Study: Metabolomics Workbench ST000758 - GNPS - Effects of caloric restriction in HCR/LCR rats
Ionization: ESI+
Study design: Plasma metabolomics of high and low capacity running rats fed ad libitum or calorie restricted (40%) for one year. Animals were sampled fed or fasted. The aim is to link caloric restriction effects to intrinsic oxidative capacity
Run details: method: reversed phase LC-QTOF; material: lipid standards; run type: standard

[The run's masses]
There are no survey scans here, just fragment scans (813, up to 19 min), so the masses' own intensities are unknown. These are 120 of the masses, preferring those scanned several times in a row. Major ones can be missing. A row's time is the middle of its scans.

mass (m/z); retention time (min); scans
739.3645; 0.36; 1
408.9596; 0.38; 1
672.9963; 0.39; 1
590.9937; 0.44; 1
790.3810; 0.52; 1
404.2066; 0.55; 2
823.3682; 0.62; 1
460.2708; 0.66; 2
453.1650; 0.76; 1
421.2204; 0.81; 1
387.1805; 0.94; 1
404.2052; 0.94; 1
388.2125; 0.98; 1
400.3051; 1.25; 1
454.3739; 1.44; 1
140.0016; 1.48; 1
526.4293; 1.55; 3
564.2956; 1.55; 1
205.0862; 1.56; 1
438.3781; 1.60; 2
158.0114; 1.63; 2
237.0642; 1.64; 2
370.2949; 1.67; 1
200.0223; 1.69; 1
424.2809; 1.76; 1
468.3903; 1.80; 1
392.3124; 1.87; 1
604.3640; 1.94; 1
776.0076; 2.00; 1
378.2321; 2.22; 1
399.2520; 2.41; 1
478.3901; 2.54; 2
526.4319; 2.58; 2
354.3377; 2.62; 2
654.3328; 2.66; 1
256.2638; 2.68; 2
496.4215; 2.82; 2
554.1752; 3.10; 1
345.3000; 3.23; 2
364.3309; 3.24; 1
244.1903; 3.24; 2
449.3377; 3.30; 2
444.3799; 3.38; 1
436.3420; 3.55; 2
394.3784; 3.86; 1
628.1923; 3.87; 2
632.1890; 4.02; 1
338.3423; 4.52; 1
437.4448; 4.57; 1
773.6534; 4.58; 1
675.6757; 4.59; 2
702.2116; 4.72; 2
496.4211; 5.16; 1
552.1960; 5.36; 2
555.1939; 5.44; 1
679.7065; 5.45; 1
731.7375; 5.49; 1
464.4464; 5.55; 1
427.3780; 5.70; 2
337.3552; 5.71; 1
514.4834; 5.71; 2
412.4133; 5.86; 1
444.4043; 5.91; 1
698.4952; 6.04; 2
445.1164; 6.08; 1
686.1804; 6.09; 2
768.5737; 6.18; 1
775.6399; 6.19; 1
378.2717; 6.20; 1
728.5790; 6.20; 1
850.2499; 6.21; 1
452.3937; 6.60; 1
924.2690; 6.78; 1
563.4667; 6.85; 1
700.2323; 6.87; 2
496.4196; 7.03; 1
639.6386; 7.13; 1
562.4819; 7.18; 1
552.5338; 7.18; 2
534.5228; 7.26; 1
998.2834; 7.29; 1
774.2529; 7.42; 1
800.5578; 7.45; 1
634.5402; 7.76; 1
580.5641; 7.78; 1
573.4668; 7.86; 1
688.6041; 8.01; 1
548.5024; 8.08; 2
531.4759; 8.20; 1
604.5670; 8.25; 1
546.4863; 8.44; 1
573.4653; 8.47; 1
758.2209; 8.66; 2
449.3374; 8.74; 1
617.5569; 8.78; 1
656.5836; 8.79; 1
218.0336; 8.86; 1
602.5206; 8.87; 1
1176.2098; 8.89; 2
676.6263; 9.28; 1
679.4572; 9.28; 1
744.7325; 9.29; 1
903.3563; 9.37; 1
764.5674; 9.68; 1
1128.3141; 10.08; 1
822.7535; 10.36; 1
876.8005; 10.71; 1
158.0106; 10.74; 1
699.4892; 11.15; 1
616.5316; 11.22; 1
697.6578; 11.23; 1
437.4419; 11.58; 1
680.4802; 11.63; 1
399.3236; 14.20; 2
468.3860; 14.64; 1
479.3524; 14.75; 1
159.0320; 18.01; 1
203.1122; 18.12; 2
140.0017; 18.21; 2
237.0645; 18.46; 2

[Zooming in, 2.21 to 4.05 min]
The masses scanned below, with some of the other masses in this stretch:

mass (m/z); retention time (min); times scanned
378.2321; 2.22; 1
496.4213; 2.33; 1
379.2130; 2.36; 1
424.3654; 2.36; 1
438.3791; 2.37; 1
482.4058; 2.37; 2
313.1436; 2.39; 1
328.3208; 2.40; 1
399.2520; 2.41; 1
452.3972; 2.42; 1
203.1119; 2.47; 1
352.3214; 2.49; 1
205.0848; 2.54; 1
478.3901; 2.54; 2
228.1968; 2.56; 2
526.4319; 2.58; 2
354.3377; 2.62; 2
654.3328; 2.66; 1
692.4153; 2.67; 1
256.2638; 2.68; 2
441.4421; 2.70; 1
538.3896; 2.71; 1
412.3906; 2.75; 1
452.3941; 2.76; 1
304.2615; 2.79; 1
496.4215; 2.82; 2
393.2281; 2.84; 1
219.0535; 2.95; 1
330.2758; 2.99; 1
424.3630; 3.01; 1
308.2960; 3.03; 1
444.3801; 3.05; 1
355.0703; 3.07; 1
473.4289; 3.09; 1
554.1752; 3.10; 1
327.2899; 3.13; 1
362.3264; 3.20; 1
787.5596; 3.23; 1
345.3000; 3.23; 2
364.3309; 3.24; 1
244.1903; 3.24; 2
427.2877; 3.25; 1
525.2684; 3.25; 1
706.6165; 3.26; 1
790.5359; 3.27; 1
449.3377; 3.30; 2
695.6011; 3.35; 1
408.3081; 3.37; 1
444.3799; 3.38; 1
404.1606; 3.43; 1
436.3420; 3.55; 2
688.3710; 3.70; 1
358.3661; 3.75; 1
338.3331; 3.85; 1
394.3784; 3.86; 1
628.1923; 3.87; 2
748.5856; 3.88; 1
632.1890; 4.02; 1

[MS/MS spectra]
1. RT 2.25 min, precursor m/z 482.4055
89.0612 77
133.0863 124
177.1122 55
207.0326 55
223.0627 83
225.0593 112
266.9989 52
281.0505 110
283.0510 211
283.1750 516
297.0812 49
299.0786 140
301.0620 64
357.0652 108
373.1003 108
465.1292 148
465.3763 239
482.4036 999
The ion is C25H56NO7+. This scan alone may not settle the call.

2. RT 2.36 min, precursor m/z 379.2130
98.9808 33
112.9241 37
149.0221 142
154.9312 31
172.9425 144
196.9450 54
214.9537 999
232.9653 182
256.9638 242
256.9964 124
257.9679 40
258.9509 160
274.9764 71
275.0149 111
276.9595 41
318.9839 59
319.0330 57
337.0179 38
Best ion formula, uncertain: C21H31O6+. This scan alone may not settle the call. Some main peaks are unassigned, so the spectrum may be mixed.

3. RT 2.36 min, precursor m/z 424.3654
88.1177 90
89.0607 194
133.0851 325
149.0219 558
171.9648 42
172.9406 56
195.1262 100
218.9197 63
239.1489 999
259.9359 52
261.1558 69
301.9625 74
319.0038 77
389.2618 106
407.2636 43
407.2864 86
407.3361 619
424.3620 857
[M+NH4]+ of C22H46O6; a weak lead is Laureth-5, CCCCCCCCCCCCOCCOCCOCCOCCOCCO or something close to it. This scan alone may not settle the call.

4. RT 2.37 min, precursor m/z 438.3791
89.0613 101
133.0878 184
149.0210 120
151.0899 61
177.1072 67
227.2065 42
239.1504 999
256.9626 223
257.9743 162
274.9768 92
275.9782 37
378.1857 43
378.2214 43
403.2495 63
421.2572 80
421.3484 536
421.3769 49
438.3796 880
Best ion formula, uncertain: C23H52NO6+. This spectrum alone may not be enough to confirm it.
Ranked candidates for C23H48O6 [M+NH4]+: 2-[2-[2-[2-(2-tridecoxyethoxy)ethoxy]ethoxy]ethoxy]ethanol, CCCCCCCCCCCCCOCCOCCOCCOCCOCCO: 0.17; other: 0.83

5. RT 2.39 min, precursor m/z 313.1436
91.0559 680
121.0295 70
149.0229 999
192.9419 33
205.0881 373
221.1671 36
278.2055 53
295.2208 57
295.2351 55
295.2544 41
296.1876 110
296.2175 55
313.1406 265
The ion is C19H21O4+. This scan alone may not settle the call.

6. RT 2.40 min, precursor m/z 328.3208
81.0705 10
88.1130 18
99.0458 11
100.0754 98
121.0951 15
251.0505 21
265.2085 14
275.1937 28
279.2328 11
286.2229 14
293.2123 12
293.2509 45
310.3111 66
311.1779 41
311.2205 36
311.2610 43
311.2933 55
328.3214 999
Neutral losses: NH3 to 311.2933, H2O to 310.3111. Assigned ions: 311.2933 C20H39O2+, 310.3111 C20H40NO+, 100.0754 C5H10NO+, 88.1130 C5H14N+, 81.0705 C6H9+. The ion is C20H42NO2+.

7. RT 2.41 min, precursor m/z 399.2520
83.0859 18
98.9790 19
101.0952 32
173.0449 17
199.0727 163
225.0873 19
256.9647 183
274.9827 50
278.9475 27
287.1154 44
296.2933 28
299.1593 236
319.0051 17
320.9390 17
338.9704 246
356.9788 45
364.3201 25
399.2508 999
Fragment formulas: 199.0727 C6H16O5P+, 101.0952 C6H13O+. The ion is C18H40O7P+.

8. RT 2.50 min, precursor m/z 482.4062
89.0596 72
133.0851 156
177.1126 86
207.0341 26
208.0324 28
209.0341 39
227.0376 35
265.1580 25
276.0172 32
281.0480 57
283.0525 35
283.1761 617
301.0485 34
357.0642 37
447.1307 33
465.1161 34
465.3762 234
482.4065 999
Peaks explained: 465.3762 C25H53O7+, 283.1761 C12H27O7+. Ion C25H56NO7+, likely [M+NH4]+ of C25H52O7; structure open. Likely class: Organooxygen compounds.
Ranked candidates for C25H52O7 [M+NH4]+: CCCCCCCCCCCCCOCCOCCOCCOCCOCCOCCO: 0.22; CCCCCCCCCCCC(C)OCCOCCOCCOCCOCCOCCO (in silico): 0.10; other: 0.68

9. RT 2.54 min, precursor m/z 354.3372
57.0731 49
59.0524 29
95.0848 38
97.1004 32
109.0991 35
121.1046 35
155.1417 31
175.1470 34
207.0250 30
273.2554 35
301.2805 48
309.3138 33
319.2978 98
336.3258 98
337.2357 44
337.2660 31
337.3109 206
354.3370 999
Fragments: 337.3109 C22H41O2+, 319.2978 C22H39O+. The ion is C22H44NO2+.

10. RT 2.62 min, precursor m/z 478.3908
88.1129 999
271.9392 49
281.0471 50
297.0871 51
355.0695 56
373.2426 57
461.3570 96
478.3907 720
Best ion formula, uncertain: C29H52NO4+. This scan alone may not settle the call.

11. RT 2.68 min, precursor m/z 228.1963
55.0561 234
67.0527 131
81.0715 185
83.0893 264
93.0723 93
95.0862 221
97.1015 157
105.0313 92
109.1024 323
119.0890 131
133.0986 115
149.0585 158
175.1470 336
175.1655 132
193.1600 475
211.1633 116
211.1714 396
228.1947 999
Neutral losses: H2O + NH3 to 193.1600. Best ion formula, uncertain: C13H26NO2+. This scan alone may not settle the call.

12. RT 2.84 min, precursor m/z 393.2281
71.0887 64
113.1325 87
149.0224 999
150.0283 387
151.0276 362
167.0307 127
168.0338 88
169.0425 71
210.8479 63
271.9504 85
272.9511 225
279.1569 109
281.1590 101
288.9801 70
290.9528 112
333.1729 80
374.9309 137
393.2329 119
Best ion formula, uncertain: C22H33O6+. This scan alone may not settle the call.

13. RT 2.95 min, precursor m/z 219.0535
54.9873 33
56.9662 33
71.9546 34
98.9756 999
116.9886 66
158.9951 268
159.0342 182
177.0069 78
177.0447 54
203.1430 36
Reads as metal adduct ion.

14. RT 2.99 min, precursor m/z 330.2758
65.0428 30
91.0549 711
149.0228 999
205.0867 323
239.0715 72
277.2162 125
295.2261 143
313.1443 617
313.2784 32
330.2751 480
The ion is C20H37NNaO+. Another ion of the same compound would help confirm this.

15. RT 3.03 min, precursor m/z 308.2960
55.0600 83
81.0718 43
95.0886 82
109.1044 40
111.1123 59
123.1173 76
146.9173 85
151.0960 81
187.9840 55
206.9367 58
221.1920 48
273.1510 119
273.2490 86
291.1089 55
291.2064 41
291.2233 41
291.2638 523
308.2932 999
Best ion formula, uncertain: C20H38NO+.

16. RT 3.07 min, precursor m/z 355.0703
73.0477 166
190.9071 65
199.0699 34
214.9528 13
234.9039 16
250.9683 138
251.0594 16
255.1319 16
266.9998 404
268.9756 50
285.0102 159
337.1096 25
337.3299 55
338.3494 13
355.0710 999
Reads as siloxane background ion.

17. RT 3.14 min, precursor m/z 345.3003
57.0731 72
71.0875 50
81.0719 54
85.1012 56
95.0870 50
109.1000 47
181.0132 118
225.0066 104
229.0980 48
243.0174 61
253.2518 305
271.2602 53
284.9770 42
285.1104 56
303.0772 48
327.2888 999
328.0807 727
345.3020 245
Neutral losses: H2O to 327.2888. Ion C20H41O4+, likely [M+H]+ of C20H40O4; structure open. Likely class: Glycerolipids. This scan alone may not settle the call.

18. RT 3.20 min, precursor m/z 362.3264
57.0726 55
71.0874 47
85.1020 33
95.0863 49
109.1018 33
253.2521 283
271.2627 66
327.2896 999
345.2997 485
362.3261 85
Appears at about the same time as scan 17, and the two masses fit one molecule, C20H40O4, as [M+H]+ there and [M+NH4]+ here. So this ion is probably C20H44NO4+.

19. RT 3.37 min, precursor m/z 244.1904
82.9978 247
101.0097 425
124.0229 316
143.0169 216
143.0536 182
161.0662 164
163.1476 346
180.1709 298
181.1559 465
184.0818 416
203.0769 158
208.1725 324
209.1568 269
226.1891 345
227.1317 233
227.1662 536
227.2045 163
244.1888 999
No confident match or formula.

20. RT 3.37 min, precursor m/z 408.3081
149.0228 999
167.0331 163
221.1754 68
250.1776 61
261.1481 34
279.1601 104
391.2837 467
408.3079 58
Neutral losses: NH3 to 391.2837. Fragment formulas: 391.2837 C24H39O4+, 279.1601 C16H23O4+, 221.1754 C11H25O4+, 167.0331 C8H7O4+, 149.0228 C8H5O3+. Ion C24H42NO4+, likely [M+NH4]+ of C24H38O4; structure open.

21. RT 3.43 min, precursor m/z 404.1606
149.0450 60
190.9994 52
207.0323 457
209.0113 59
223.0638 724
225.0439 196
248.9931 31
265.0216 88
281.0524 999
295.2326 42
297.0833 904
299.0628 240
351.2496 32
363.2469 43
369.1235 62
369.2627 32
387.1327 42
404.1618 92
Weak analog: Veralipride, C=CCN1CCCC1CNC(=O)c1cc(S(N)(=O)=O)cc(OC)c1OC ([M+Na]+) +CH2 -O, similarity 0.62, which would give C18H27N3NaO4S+.

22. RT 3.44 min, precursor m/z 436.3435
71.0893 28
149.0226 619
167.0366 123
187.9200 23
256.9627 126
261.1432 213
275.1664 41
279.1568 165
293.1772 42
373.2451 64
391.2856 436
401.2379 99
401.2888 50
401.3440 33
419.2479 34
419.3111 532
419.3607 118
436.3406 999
Neutral losses: C2H7N to 391.2856. The ion is C26H46NO4+. This scan alone may not settle the call.

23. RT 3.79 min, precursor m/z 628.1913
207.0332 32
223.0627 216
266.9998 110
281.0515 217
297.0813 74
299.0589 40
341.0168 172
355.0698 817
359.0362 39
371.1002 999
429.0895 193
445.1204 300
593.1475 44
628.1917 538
Unknown.

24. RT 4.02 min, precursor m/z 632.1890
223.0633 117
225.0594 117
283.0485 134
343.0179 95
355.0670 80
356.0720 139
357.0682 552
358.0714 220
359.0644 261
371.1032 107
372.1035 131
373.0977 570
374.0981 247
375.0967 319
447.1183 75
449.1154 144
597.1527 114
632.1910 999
Neutral losses: H2O + NH3 to 597.1527.

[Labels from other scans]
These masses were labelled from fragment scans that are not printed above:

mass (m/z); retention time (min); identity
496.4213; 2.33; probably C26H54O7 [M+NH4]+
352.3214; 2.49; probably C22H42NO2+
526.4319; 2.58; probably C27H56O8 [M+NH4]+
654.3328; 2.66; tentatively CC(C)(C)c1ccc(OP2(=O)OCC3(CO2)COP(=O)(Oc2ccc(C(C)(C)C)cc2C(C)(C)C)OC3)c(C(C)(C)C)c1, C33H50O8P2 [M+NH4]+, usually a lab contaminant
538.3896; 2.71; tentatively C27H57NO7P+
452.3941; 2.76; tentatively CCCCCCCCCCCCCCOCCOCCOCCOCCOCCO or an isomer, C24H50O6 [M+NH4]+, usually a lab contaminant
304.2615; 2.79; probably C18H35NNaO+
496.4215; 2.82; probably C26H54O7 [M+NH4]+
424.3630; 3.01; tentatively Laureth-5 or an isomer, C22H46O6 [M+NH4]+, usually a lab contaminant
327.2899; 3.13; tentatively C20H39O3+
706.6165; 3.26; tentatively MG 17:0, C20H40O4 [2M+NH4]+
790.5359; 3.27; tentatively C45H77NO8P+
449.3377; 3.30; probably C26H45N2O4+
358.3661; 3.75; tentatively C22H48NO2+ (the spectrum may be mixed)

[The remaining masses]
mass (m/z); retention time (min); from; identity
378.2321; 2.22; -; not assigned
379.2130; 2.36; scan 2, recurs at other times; tentatively C21H31O6+ (the spectrum may be mixed) (perhaps background, or a peak's tail)
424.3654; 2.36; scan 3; tentatively Laureth-5 or an isomer, C22H46O6 [M+NH4]+, usually a lab contaminant
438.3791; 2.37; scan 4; tentatively C23H52NO6+
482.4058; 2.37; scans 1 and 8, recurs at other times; probably C25H52O7 [M+NH4]+ (perhaps background, or a peak's tail)
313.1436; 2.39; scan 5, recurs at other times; probably C19H21O4+ (perhaps background, or a peak's tail)
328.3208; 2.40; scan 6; probably C20H42NO2+
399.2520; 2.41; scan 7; probably C18H40O7P+
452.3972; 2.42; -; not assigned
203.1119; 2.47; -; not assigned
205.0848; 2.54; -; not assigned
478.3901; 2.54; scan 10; tentatively C29H52NO4+
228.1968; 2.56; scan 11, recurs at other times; tentatively C13H26NO2+ (perhaps background, or a peak's tail)
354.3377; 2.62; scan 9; C22H44NO2+
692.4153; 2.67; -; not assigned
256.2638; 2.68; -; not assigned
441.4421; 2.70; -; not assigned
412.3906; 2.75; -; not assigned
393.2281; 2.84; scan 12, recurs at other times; tentatively C22H33O6+ (perhaps background, or a peak's tail)
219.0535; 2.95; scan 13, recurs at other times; probably a metal adduct ion (perhaps background, or a peak's tail)
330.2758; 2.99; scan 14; probably C20H37NNaO+
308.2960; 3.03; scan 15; tentatively C20H38NO+
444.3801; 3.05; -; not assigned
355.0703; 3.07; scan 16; probably a siloxane background ion
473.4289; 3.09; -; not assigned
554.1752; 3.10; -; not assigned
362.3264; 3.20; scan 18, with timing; probably [M+NH4]+ of the molecule that gives 706.6165 (tentatively MG 17:0)
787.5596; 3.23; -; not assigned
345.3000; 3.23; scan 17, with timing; probably [M+H]+ of the molecule that gives 706.6165 (tentatively MG 17:0)
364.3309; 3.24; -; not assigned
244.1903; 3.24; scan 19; not assigned
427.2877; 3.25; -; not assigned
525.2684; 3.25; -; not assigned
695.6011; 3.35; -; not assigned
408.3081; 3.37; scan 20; probably C24H38O4 [M+NH4]+
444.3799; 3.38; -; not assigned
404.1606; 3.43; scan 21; not assigned
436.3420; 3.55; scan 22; probably C26H46NO4+
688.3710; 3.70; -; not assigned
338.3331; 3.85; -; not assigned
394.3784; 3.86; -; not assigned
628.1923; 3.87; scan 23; not assigned
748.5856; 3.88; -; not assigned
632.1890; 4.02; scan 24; not assigned

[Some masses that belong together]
- At 3.26 min, 3 masses probably come from one molecule, tentatively MG 17:0 (C20H40O4): 706.6165 [2M+NH4]+, 345.3000 [M+H]+ and 362.3264 [M+NH4]+.